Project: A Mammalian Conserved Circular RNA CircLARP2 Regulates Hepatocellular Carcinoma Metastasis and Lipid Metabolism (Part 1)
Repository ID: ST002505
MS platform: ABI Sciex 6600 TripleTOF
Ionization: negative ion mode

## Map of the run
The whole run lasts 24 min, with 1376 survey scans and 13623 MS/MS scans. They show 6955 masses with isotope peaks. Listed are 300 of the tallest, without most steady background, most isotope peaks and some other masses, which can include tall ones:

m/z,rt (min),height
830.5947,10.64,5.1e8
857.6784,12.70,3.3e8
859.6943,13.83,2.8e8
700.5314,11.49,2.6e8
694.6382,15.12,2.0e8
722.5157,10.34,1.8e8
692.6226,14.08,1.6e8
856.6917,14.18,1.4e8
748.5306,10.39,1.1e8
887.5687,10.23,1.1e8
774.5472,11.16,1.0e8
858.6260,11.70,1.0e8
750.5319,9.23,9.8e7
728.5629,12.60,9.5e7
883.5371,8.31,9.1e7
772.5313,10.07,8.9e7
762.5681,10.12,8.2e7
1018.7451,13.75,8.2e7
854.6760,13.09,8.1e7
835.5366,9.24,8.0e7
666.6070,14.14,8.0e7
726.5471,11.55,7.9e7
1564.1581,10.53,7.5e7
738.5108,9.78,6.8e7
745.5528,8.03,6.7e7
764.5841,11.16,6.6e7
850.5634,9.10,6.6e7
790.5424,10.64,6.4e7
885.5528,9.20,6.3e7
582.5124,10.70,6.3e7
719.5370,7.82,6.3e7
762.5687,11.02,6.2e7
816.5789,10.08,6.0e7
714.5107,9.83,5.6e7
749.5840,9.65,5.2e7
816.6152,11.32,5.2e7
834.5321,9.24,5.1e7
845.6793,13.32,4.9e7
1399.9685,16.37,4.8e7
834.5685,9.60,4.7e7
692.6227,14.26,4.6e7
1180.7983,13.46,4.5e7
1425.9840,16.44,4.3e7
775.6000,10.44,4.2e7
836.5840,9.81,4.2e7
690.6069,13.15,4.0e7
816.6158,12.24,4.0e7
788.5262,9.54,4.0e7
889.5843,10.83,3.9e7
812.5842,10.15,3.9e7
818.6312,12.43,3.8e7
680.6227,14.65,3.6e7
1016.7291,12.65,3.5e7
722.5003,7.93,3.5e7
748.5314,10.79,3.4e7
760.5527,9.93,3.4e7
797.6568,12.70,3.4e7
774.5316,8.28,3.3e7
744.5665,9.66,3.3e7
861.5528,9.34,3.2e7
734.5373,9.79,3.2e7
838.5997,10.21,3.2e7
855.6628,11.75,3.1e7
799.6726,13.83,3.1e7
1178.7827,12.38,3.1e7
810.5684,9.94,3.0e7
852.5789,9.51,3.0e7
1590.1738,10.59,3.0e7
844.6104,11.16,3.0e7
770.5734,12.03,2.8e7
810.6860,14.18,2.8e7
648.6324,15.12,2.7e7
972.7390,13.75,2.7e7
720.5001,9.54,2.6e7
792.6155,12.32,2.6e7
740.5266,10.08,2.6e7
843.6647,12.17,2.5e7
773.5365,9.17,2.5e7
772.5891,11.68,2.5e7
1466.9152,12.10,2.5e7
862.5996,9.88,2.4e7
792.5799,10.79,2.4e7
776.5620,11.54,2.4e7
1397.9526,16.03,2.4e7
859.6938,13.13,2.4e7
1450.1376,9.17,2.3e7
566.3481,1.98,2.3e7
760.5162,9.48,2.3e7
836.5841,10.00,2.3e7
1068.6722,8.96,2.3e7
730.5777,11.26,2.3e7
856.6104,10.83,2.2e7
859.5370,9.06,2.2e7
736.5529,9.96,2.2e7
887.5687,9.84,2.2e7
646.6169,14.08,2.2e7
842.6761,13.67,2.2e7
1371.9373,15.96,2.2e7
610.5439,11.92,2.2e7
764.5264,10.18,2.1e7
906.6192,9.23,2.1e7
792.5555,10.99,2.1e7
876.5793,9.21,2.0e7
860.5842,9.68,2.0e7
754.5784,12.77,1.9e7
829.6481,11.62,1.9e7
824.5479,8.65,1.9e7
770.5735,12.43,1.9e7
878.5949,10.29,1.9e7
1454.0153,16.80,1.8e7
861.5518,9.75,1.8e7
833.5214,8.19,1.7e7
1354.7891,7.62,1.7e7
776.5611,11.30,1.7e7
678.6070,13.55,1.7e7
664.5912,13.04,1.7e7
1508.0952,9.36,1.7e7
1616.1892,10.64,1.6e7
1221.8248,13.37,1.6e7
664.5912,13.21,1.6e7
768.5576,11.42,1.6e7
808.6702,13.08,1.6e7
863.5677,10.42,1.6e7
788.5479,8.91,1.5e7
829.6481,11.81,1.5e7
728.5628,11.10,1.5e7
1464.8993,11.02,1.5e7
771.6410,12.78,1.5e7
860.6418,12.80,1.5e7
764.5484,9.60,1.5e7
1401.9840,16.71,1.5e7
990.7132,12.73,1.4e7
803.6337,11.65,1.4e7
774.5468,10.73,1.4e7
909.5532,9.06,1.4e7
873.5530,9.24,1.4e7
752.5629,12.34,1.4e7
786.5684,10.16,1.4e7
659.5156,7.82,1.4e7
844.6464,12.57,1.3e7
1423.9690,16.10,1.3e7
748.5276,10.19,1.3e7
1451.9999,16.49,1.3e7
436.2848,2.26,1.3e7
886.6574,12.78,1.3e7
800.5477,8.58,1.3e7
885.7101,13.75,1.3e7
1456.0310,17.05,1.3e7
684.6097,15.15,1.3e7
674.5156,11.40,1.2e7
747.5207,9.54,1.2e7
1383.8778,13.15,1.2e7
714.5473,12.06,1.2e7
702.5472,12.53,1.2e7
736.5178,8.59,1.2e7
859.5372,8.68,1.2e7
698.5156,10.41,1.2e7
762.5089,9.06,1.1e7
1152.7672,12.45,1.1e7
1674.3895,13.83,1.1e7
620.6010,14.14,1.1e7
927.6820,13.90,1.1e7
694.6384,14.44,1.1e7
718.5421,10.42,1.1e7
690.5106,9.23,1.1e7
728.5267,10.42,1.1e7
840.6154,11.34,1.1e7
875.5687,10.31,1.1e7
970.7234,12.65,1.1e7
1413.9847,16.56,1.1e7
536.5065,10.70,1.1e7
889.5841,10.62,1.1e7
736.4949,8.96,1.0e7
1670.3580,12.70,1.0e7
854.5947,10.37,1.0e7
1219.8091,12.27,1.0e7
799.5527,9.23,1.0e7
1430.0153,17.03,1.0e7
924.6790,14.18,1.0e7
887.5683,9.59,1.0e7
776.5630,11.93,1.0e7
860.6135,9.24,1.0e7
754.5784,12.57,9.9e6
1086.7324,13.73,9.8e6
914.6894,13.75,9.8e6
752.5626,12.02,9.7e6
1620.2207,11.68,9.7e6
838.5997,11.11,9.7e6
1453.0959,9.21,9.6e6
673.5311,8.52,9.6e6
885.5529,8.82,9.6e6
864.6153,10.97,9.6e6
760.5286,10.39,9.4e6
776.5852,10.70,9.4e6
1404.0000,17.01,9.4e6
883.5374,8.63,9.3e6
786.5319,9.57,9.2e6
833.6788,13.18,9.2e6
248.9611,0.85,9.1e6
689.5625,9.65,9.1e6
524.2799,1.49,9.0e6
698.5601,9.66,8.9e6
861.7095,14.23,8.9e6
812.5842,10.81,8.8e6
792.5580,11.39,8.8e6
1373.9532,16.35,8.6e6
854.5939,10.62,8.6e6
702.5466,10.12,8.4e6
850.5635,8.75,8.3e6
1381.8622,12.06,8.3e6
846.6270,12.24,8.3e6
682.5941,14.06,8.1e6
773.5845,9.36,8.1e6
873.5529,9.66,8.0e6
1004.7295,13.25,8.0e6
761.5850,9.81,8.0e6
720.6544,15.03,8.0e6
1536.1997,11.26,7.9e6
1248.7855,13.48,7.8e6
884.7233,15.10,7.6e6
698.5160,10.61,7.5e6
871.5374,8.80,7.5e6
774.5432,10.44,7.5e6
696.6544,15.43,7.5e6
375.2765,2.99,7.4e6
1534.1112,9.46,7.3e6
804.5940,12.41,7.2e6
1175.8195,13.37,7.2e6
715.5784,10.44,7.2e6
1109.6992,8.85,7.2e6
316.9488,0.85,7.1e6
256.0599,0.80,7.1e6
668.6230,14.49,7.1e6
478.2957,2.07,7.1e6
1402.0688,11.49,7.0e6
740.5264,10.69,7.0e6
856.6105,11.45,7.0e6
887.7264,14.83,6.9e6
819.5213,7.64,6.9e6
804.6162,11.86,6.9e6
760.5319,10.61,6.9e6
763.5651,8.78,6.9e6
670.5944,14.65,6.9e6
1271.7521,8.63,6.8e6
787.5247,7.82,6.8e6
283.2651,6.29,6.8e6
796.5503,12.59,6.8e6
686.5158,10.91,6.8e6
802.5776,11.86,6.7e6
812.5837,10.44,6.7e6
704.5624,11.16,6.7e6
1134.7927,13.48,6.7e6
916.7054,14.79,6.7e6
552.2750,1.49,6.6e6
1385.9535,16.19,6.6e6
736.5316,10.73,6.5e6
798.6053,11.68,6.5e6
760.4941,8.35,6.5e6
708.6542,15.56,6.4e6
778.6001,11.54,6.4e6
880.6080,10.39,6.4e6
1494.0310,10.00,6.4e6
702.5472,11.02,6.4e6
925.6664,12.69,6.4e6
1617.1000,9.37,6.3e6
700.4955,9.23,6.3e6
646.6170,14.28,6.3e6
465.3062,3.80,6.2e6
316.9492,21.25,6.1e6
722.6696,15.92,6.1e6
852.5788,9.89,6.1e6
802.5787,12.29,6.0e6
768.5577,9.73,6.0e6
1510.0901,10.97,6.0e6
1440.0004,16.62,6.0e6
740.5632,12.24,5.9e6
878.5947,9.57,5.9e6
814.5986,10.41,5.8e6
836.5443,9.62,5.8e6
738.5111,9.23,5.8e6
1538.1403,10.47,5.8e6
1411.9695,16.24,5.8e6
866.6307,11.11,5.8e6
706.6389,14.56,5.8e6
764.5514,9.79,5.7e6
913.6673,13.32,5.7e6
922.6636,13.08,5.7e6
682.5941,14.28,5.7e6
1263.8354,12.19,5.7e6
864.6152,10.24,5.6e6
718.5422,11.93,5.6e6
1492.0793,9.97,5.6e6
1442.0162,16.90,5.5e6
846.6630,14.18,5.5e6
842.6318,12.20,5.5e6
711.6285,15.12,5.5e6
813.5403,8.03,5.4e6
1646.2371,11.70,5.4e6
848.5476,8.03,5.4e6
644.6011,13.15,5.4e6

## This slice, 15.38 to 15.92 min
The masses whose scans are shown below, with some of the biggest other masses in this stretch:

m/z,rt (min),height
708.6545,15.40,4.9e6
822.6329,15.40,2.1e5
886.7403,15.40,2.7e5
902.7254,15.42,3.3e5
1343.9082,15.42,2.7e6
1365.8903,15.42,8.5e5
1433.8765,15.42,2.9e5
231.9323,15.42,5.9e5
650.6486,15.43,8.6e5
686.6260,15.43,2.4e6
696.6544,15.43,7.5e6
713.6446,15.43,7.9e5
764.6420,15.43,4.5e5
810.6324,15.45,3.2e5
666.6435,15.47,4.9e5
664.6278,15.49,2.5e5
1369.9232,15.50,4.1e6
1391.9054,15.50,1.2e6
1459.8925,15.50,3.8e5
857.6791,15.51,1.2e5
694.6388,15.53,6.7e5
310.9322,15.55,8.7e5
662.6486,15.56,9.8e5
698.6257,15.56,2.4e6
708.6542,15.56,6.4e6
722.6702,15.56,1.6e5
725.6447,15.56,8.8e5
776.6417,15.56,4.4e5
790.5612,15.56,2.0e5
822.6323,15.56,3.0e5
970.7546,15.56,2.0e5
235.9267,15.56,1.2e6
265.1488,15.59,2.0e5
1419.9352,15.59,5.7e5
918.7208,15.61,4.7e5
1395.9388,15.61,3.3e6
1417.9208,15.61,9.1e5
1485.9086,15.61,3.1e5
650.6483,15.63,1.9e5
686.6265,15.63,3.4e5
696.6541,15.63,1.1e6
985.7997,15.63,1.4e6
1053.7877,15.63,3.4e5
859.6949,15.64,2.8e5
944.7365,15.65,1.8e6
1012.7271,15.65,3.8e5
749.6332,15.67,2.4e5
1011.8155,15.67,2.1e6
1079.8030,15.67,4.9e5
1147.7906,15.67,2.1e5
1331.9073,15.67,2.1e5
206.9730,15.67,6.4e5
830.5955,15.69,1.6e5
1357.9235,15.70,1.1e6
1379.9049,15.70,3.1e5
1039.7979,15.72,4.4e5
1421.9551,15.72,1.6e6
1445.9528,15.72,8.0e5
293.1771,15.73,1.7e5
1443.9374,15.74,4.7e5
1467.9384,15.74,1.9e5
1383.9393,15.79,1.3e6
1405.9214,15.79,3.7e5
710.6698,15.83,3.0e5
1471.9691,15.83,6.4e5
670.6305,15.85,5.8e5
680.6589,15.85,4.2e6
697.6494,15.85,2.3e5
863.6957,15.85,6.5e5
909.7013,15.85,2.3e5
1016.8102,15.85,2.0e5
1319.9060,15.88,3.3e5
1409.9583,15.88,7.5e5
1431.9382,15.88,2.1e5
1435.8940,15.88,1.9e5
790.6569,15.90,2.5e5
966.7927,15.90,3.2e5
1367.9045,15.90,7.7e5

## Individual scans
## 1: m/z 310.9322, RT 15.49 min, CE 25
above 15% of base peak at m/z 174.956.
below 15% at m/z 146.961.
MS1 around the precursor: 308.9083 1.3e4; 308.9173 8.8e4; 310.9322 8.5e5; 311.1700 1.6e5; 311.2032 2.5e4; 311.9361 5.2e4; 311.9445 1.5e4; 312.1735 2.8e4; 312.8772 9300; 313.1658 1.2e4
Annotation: Reads as inorganic or metal-containing ion.

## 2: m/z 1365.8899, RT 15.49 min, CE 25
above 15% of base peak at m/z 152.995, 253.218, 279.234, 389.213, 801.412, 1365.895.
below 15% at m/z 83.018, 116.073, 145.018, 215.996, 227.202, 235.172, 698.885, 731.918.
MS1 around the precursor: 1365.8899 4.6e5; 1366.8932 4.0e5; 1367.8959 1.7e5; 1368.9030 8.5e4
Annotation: Tentatively the lipid CL 64:4 (C73H134O17P2, [M+Na-2H]-). This ion alone may not settle the call.
Peak formulas, by exact mass:
227.202: C14H27O2-
253.218: C16H29O2-
279.234: C18H31O2-
389.213: C26H29O3-
1365.895: C73H132NaO17P2- precursor

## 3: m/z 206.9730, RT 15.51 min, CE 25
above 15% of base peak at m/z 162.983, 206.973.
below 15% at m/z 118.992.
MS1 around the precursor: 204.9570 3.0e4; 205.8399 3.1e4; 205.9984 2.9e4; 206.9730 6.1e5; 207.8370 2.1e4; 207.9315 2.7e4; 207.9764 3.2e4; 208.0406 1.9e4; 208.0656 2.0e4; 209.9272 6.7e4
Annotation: Reads as inorganic or metal-containing ion.

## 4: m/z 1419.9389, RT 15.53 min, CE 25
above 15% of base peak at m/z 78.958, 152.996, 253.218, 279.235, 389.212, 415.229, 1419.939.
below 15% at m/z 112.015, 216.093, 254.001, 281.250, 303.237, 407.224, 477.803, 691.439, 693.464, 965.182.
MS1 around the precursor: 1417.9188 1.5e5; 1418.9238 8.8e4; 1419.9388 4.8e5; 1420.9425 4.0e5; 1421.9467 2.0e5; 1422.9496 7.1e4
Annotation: Composition C79H137O17P2-; not identified further. Class: Glycerophospholipids.
Peak formulas, by exact mass:
152.996: C3H6O5P-
253.218: C16H29O2-
279.235: C18H31O2-
281.250: C18H33O2-
389.212: C19H34O6P-
407.224: C26H31O4-
415.229: C28H31O3-
1419.939: C79H137O17P2- precursor

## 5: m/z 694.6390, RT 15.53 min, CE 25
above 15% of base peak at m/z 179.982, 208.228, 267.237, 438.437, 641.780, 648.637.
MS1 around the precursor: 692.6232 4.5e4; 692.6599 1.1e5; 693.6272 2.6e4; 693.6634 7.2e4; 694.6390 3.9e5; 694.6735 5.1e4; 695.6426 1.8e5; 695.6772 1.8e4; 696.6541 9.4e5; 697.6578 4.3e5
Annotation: Composition C43H84NO5-; not identified further. A better scan would help confirm this.

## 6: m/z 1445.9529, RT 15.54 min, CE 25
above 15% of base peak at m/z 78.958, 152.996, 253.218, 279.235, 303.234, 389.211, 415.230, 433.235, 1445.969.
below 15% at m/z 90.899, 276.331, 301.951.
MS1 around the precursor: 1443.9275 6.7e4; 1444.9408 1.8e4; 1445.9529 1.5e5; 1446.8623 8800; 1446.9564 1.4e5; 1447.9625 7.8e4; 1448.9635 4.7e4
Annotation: Best ion formula, uncertain: C81H139O17P2-.
Peak formulas, by exact mass:
152.996: C3H6O5P-
253.218: C16H29O2-
279.235: C18H31O2-
303.234: C20H31O2-
389.211: C19H34O6P-
415.230: C28H31O3-
1445.969: C81H139O17P2- precursor

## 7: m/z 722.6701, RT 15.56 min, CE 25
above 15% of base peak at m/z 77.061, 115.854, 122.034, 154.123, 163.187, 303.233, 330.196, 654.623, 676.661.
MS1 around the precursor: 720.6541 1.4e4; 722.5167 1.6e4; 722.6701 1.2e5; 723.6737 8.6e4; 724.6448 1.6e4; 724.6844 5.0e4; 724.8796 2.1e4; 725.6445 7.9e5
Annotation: Best ion formula, uncertain: C45H88NO5-.

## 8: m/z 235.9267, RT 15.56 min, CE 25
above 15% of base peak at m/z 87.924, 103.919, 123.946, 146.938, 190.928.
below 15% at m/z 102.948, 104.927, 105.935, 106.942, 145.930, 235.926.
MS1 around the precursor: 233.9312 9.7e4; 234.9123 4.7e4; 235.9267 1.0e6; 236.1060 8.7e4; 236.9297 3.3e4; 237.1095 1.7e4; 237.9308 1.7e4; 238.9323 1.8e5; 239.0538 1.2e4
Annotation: Reads as inorganic or metal-containing ion.

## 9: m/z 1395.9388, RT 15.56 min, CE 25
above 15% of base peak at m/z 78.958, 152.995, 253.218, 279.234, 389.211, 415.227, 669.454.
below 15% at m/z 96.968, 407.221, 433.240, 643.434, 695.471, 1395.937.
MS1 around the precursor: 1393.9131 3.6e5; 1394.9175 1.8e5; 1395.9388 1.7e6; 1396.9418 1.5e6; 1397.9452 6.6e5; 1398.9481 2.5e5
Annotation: Best ion formula, uncertain: C77H137O17P2-.
Peak formulas, by exact mass:
152.995: C3H6O5P-
253.218: C16H29O2-
279.234: C18H31O2-
389.211: C19H34O6P-
407.221: C19H36O7P-
415.227: C21H36O6P-
433.240: C28H33O4-
1395.937: C77H137O17P2- precursor

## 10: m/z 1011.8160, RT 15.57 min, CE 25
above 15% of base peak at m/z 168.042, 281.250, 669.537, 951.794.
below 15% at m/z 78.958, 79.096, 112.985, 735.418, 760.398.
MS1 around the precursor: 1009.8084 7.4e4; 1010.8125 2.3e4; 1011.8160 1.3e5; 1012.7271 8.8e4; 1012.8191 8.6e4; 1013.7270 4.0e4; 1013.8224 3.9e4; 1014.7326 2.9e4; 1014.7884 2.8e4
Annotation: Best ion formula, uncertain: C58H112N2O9P-.
Structure candidates for C57H111N2O7P [M+HCOO]-, most likely first:
CCCCCCC=CCCCCCCCCCC(=O)OC(C=CCCCCCCCCCCCCC)C(COP(=O)([O-])OCC[N+](C)(C)C)NC(=O)CCCCCCCCCCCCCCC, p=16%
CCCCCCC=CCCCCCCCCCC(=O)OC(C=CCCCCCCCCCCC)C(COP(=O)([O-])OCC[N+](C)(C)C)NC(=O)CCCCCCCCCCCCCCCCC, p=8%
not listed, p=76%
Peak formulas, by exact mass:
168.042: C8H8O4-•
281.250: C18H33O2-
669.537: C38H74N2O5P-
951.794: C56H108N2O7P- loss of C2H4O2

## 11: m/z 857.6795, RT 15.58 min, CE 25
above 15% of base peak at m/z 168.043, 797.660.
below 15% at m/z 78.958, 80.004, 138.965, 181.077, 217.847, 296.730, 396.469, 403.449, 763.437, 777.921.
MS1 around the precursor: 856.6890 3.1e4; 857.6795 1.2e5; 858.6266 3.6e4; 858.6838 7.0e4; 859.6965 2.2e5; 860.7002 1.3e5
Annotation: Lipid: SM 42:2;O2 (C47H93N2O6P, [M+HCOO]-). Sum composition; the individual chains are not resolved.
Peak formulas, by exact mass:
168.043: C4H11NO4P-
181.077: C12H9N2-

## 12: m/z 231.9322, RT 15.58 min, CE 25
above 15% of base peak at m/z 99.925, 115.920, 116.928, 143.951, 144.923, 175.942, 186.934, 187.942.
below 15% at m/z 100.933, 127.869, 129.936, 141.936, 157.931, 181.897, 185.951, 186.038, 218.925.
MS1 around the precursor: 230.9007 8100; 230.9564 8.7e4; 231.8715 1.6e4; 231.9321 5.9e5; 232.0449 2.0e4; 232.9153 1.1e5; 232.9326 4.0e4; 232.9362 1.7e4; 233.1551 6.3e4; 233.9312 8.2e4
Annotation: Reads as inorganic or metal-containing ion.

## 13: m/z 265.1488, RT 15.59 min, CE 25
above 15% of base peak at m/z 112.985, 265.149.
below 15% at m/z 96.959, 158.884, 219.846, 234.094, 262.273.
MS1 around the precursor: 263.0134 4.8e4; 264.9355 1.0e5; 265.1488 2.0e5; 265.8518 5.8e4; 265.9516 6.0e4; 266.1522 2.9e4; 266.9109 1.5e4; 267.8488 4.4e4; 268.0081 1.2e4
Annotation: Best ion formula, uncertain: C12H25O4S-.

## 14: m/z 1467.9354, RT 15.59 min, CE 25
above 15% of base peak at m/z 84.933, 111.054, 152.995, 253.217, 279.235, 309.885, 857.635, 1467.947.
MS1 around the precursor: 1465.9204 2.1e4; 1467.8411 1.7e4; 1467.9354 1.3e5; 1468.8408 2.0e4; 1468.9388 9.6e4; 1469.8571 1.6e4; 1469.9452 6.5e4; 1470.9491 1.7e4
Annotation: Best ion formula, uncertain: C83H137O17P2-. A better scan would help confirm this.

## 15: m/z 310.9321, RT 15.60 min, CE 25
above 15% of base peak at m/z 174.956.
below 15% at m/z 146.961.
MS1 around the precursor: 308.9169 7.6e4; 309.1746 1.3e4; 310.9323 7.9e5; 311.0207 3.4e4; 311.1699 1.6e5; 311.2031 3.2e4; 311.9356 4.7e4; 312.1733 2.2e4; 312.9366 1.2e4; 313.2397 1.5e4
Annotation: Reads as inorganic or metal-containing ion.

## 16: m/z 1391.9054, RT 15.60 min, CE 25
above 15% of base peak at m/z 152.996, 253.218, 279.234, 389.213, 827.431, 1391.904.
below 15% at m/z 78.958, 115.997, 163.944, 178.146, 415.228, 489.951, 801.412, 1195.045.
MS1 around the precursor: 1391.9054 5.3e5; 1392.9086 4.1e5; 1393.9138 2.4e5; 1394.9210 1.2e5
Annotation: Best ion formula, uncertain: C77H133O17P2-. A better scan would help confirm this.
Peak formulas, by exact mass:
152.996: C3H6O5P-
253.218: C16H29O2-
279.234: C18H31O2-
389.213: C26H29O3-
415.228: C28H31O3-
1391.904: C77H133O17P2- precursor

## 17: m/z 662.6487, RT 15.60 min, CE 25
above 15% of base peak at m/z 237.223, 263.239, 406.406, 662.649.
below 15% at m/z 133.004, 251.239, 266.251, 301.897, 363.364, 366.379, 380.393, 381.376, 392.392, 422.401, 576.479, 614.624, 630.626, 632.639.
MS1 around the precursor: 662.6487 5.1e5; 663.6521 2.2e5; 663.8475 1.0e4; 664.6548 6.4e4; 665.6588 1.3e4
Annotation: Elutes with scan 7, and together they fit one molecule, C43H85NO3, as [M+CH3COO]- there and [M-H]- here. The ion is then C43H84NO3-.
Peak formulas, by exact mass:
237.223: C16H29O-
251.239: C17H31O-
263.239: C18H31O-
266.251: C17H32NO-
363.364: C25H47O-
392.392: C26H50NO-
406.406: C27H52NO-
422.401: C27H52NO2-
632.639: C42H82NO2- loss of CH2O
662.649: C43H84NO3- precursor

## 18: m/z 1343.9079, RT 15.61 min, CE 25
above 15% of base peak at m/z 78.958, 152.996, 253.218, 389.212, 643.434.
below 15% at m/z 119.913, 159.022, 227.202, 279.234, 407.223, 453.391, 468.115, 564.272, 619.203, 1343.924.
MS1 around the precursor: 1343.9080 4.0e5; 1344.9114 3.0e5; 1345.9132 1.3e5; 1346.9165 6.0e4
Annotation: Appears at about the same time as scan 2, and together they fit one molecule, C73H134O17P2, as [M+Na-2H]- there and [M-H]- here. The ion is then C73H133O17P2-.
Peak formulas, by exact mass:
152.996: C3H6O5P-
159.022: C6H8O3P-
227.202: C14H27O2-
253.218: C16H29O2-
279.234: C18H31O2-
389.212: C19H34O6P-

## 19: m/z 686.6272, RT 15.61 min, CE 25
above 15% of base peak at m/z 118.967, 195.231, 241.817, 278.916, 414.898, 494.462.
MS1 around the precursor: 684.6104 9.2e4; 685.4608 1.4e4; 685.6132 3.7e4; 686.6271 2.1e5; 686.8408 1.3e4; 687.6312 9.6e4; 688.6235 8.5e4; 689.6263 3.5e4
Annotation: Reads as inorganic or metal-containing ion.

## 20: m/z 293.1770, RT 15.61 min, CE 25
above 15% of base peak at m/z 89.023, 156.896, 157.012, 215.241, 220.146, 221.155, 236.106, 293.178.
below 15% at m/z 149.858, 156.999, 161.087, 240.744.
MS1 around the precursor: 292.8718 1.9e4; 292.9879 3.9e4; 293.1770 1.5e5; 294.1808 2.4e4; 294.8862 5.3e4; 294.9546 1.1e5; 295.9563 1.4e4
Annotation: C17H25O4-; most likely C17H26O4 as [M-H]-. No structure assigned.
Peak formulas, by exact mass:
221.155: C14H21O2- loss of C3H4O2
236.106: C13H16O4-•
293.178: C17H25O4- precursor

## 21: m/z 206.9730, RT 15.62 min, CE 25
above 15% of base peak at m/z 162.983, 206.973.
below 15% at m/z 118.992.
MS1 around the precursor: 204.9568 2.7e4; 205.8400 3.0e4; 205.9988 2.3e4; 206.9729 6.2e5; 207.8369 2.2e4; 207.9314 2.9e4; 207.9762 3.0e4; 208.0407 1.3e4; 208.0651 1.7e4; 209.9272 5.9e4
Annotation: Reads as inorganic or metal-containing ion.

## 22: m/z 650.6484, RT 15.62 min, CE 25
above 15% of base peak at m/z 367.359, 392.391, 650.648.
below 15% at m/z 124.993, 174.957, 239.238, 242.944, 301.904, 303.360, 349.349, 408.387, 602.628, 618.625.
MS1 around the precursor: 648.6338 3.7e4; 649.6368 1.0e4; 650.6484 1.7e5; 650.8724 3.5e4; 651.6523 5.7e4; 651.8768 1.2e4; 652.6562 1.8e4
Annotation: Tentatively the lipid Cer 42:0;O2 (C42H85NO3, [M-H]-).
Peak formulas, by exact mass:
349.349: C24H45O-
367.359: C24H47O2-
392.391: C26H50NO-
602.628: C41H80NO- loss of CH4O2
650.648: C42H84NO3- precursor

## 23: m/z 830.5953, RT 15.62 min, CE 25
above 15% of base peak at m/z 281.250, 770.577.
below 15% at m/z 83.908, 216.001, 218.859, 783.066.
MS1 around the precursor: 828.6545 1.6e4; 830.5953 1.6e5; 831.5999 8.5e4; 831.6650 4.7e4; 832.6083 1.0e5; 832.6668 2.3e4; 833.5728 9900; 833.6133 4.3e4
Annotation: phosphatidylcholine; PC 18:1_18:1; C44H84NO8P; [M+HCOO]-.
Peak formulas, by exact mass:
281.250: C18H33O2-

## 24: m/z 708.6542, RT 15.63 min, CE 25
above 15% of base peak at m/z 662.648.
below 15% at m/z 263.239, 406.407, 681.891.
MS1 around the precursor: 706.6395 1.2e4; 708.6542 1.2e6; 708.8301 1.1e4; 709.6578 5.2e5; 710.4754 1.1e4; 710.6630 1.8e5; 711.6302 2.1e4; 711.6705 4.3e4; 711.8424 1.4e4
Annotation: Comes out with scan 7, and the two masses fit one molecule, C43H85NO3, as [M+CH3COO]- there and [M+HCOO]- here. So this ion is probably C44H86NO5-.
Peak formulas, by exact mass:
263.239: C18H31O-
406.407: C27H52NO-
662.648: C43H84NO3- loss of CH2O2

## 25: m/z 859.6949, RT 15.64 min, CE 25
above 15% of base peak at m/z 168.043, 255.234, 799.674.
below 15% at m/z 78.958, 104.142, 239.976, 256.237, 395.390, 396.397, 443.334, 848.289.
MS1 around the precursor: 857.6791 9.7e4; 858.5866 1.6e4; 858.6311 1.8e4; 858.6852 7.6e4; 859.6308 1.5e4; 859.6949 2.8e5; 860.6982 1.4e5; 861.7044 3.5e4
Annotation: SM 42:1;O2, C47H95N2O6P, [M+HCOO]-; sphingomyelin by its class-specific fragments.
Peak formulas, by exact mass:
168.043: C4H11NO4P-
255.234: C16H31O2-
395.390: C26H51O2-
443.334: C32H43O-
799.674: C46H92N2O6P- loss of C2H4O2

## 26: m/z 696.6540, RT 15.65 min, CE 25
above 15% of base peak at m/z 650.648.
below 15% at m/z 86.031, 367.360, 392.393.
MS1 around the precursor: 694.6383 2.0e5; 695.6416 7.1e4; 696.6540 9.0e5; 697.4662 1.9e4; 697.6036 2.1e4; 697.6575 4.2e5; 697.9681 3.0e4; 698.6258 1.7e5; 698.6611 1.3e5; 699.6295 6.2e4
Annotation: Comes out with scan 22, and together they fit one molecule, C42H85NO3, as [M-H]- there and [M+HCOO]- here. So this ion is probably C43H86NO5-.
Peak formulas, by exact mass:
367.360: C24H47O2-
650.648: C42H84NO3- loss of CH2O2

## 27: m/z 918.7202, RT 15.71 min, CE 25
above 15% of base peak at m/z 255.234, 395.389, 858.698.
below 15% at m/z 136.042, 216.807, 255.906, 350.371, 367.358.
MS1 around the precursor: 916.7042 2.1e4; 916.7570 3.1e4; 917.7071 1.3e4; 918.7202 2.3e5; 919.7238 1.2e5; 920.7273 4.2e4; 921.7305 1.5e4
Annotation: phosphatidylcholine; PC 16:0_26:0; C50H100NO8P; [M+HCOO]-.
Peak formulas, by exact mass:
255.234: C16H31O2-
858.698: C49H97NO8P- loss of C2H4O2

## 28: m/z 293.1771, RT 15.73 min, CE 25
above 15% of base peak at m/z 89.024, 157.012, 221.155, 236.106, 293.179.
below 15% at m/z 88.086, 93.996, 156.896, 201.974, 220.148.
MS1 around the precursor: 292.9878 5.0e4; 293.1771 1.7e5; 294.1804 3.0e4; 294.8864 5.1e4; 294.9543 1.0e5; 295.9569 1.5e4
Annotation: C17H25O4-; most likely C17H26O4 as [M-H]-. No structure assigned.
Peak formulas, by exact mass:
220.148: C14H20O2-•
221.155: C14H21O2- loss of C3H4O2
236.106: C13H16O4-•
293.179: C17H25O4- precursor

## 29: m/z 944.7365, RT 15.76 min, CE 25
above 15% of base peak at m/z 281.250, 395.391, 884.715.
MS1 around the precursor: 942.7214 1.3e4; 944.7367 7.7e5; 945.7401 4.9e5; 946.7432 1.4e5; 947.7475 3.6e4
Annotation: [M+HCOO]- of PC 18:1_26:0, C52H102NO8P (rule-based lipid annotation).
Peak formulas, by exact mass:
281.250: C18H33O2-
395.391: C26H51O2-
884.715: C51H99NO8P- loss of C2H4O2

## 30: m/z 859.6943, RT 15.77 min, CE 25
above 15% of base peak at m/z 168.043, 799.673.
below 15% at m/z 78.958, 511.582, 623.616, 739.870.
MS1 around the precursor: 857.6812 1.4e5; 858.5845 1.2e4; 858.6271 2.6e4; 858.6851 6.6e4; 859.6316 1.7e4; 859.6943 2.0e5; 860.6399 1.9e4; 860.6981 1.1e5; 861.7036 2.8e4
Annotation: [M+HCOO]- of SM 42:1;O2, C47H95N2O6P (rule-based lipid annotation).
Peak formulas, by exact mass:
168.043: C4H11NO4P-
799.673: C46H92N2O6P- loss of C2H4O2

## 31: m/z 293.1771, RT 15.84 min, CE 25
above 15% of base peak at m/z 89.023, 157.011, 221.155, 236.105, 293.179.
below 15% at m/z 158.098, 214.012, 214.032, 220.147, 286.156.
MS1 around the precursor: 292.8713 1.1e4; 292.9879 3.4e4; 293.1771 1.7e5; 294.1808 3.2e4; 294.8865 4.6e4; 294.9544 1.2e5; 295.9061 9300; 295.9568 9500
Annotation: C17H25O4-; most likely C17H26O4 as [M-H]-. No structure assigned.
Peak formulas, by exact mass:
220.147: C14H20O2-•
221.155: C14H21O2- loss of C3H4O2
236.105: C13H16O4-•
293.179: C17H25O4- precursor

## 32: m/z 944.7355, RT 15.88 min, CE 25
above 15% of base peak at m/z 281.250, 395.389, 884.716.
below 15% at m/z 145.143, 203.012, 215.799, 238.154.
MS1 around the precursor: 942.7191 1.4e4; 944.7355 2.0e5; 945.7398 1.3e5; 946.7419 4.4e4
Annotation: The fragments point to phosphatidylcholine: PC 18:1_26:0, C52H102NO8P, [M+HCOO]-.
Peak formulas, by exact mass:
203.012: C7H8O5P-
281.250: C18H33O2-
884.716: C51H99NO8P- loss of C2H4O2

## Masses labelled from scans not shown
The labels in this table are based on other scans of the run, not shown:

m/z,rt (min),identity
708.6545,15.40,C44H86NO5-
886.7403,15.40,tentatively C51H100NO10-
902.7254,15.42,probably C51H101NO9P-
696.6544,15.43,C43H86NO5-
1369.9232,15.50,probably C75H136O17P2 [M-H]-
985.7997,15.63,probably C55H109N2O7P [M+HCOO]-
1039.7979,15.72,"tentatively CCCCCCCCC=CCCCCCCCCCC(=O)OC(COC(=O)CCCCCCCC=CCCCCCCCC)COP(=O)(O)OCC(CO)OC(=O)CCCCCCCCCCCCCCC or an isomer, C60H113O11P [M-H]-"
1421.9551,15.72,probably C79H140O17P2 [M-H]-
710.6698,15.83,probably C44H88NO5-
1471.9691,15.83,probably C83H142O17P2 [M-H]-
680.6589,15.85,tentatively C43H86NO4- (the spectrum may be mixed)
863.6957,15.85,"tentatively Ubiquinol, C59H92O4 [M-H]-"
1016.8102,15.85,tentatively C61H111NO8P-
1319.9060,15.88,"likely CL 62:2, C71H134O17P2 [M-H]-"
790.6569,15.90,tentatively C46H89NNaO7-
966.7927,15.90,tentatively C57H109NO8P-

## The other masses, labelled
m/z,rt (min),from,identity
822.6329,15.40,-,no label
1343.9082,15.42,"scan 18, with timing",probably [M-H]- of the molecule that gives 1365.8903 (tentatively CL 64:4)
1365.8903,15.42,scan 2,"tentatively CL 64:4, C73H134O17P2 [M+Na-2H]-"
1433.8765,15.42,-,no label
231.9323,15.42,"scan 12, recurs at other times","probably an inorganic or metal-containing ion (perhaps background, or a peak's tail)"
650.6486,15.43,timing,probably [M-H]- of the molecule that gives 696.6544 (C42H85NO3)
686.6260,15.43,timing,probably [M+Cl]- of the molecule that gives 696.6544 (C42H85NO3)
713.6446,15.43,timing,probably [M+NO3]- of the molecule that gives 696.6544 (C42H85NO3)
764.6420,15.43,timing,probably [M+HCOO+HCOONa]- of the molecule that gives 696.6544 (C42H85NO3)
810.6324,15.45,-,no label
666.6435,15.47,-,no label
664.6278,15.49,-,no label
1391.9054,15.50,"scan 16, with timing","tentatively C77H133O17P2-, though it may just be [M+Na-2H]- of the molecule that gives 1369.9232 (C75H136O17P2)"
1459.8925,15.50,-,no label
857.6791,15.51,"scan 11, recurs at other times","SM 42:2;O2, C47H93N2O6P [M+HCOO]- (perhaps background, or a peak's tail)"
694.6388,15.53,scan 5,probably C43H84NO5-
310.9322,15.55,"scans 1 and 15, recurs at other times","probably an inorganic or metal-containing ion (perhaps background, or a peak's tail)"
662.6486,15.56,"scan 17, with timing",probably [M-H]- of the molecule that gives 708.6542 (C43H85NO3)
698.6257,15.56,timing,probably [M+Cl]- of the molecule that gives 708.6542 (C43H85NO3)
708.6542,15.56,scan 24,"C44H86NO5-, which with 662.6486, 698.6257, 725.6447 and 776.6417 fits [M+HCOO]- of C43H85NO3"
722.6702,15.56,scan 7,tentatively C45H88NO5-
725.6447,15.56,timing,probably [M+NO3]- of the molecule that gives 708.6542 (C43H85NO3)
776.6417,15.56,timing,probably [M+HCOO+HCOONa]- of the molecule that gives 708.6542 (C43H85NO3)
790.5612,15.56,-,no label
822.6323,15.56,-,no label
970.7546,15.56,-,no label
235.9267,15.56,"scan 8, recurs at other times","probably an inorganic or metal-containing ion (perhaps background, or a peak's tail)"
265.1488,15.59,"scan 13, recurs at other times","tentatively C12H25O4S- (perhaps background, or a peak's tail)"
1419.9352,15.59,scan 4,C79H137O17P2-
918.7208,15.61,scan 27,"PC 16:0_26:0, C50H100NO8P [M+HCOO]-"
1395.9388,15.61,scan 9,tentatively C77H137O17P2-
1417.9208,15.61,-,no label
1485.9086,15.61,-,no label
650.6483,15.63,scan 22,"tentatively Cer 42:0;O2, C42H85NO3 [M-H]-"
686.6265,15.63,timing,probably [M+Cl]- of the molecule that gives 650.6483 (tentatively Cer 42:0;O2)
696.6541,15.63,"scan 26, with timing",probably [M+HCOO]- of the molecule that gives 650.6483 (tentatively Cer 42:0;O2)
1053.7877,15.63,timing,probably [M+HCOO+HCOONa]- of the molecule that gives 985.7997 (C55H109N2O7P)
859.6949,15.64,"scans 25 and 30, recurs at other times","SM 42:1;O2, C47H95N2O6P [M+HCOO]- (perhaps background, or a peak's tail)"
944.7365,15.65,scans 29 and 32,"PC 18:1_26:0, C52H102NO8P [M+HCOO]-"
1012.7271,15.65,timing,probably [M+HCOO+HCOONa]- of the molecule that gives 944.7365 (PC 18:1_26:0)
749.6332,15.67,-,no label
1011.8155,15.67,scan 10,tentatively C58H112N2O9P-
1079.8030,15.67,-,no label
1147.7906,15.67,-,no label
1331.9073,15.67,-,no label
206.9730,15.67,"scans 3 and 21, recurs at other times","probably an inorganic or metal-containing ion (perhaps background, or a peak's tail)"
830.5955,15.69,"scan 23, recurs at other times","PC 18:1_18:1, C44H84NO8P [M+HCOO]- (perhaps background, or a peak's tail)"
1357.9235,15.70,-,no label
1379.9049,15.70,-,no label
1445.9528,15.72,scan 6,tentatively C81H139O17P2-
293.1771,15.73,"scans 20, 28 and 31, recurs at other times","probably C17H26O4 [M-H]- (perhaps background, or a peak's tail)"
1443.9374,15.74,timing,probably [M+Na-2H]- of the molecule that gives 1421.9551 (C79H140O17P2)
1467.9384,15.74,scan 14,tentatively C83H137O17P2-
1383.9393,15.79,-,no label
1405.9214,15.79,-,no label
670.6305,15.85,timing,probably [M+Cl]- of the molecule that gives 680.6589 (tentatively C42H85NO2)
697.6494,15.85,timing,probably [M+NO3]- of the molecule that gives 680.6589 (tentatively C42H85NO2)
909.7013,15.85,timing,probably [M+HCOO]- of the molecule that gives 863.6957 (tentatively Ubiquinol)
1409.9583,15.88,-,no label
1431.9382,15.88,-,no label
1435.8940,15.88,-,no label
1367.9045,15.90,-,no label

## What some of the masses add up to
- At 15.42 min, 2 masses probably come from one molecule, tentatively CL 64:4 (C73H134O17P2): 1365.8903 [M+Na-2H]- and 1343.9082 [M-H]-.
- At 15.43 min, 5 masses probably come from one molecule, C42H85NO3: 696.6544 [M+HCOO]-, 650.6486 [M-H]-, 686.6260 [M+Cl]-, 713.6446 [M+NO3]- and 764.6420 [M+HCOO+HCOONa]-.
- At 15.56 min, 5 masses probably come from one molecule, C43H85NO3: 708.6542 [M+HCOO]-, 662.6486 [M-H]-, 698.6257 [M+Cl]-, 725.6447 [M+NO3]- and 776.6417 [M+HCOO+HCOONa]-.
- At 15.63 min, 3 masses probably come from one molecule, tentatively Cer 42:0;O2 (C42H85NO3): 650.6483 [M-H]-, 696.6541 [M+HCOO]- and 686.6265 [M+Cl]-.
- At 15.63 min, 2 masses probably come from one molecule, C55H109N2O7P: 985.7997 [M+HCOO]- and 1053.7877 [M+HCOO+HCOONa]-.
- At 15.65 min, 2 masses probably come from one molecule, PC 18:1_26:0 (C52H102NO8P): 944.7365 [M+HCOO]- and 1012.7271 [M+HCOO+HCOONa]-.
- At 15.72 min, 2 masses probably come from one molecule, C79H140O17P2: 1421.9551 [M-H]- and 1443.9374 [M+Na-2H]-.
- At 15.85 min, 2 masses probably come from one molecule, tentatively Ubiquinol (C59H92O4): 863.6957 [M-H]- and 909.7013 [M+HCOO]-.
- At 15.85 min, 3 masses probably come from one molecule, C42H85NO2: 680.6589 [M+HCOO]-, 670.6305 [M+Cl]- and 697.6494 [M+NO3]-.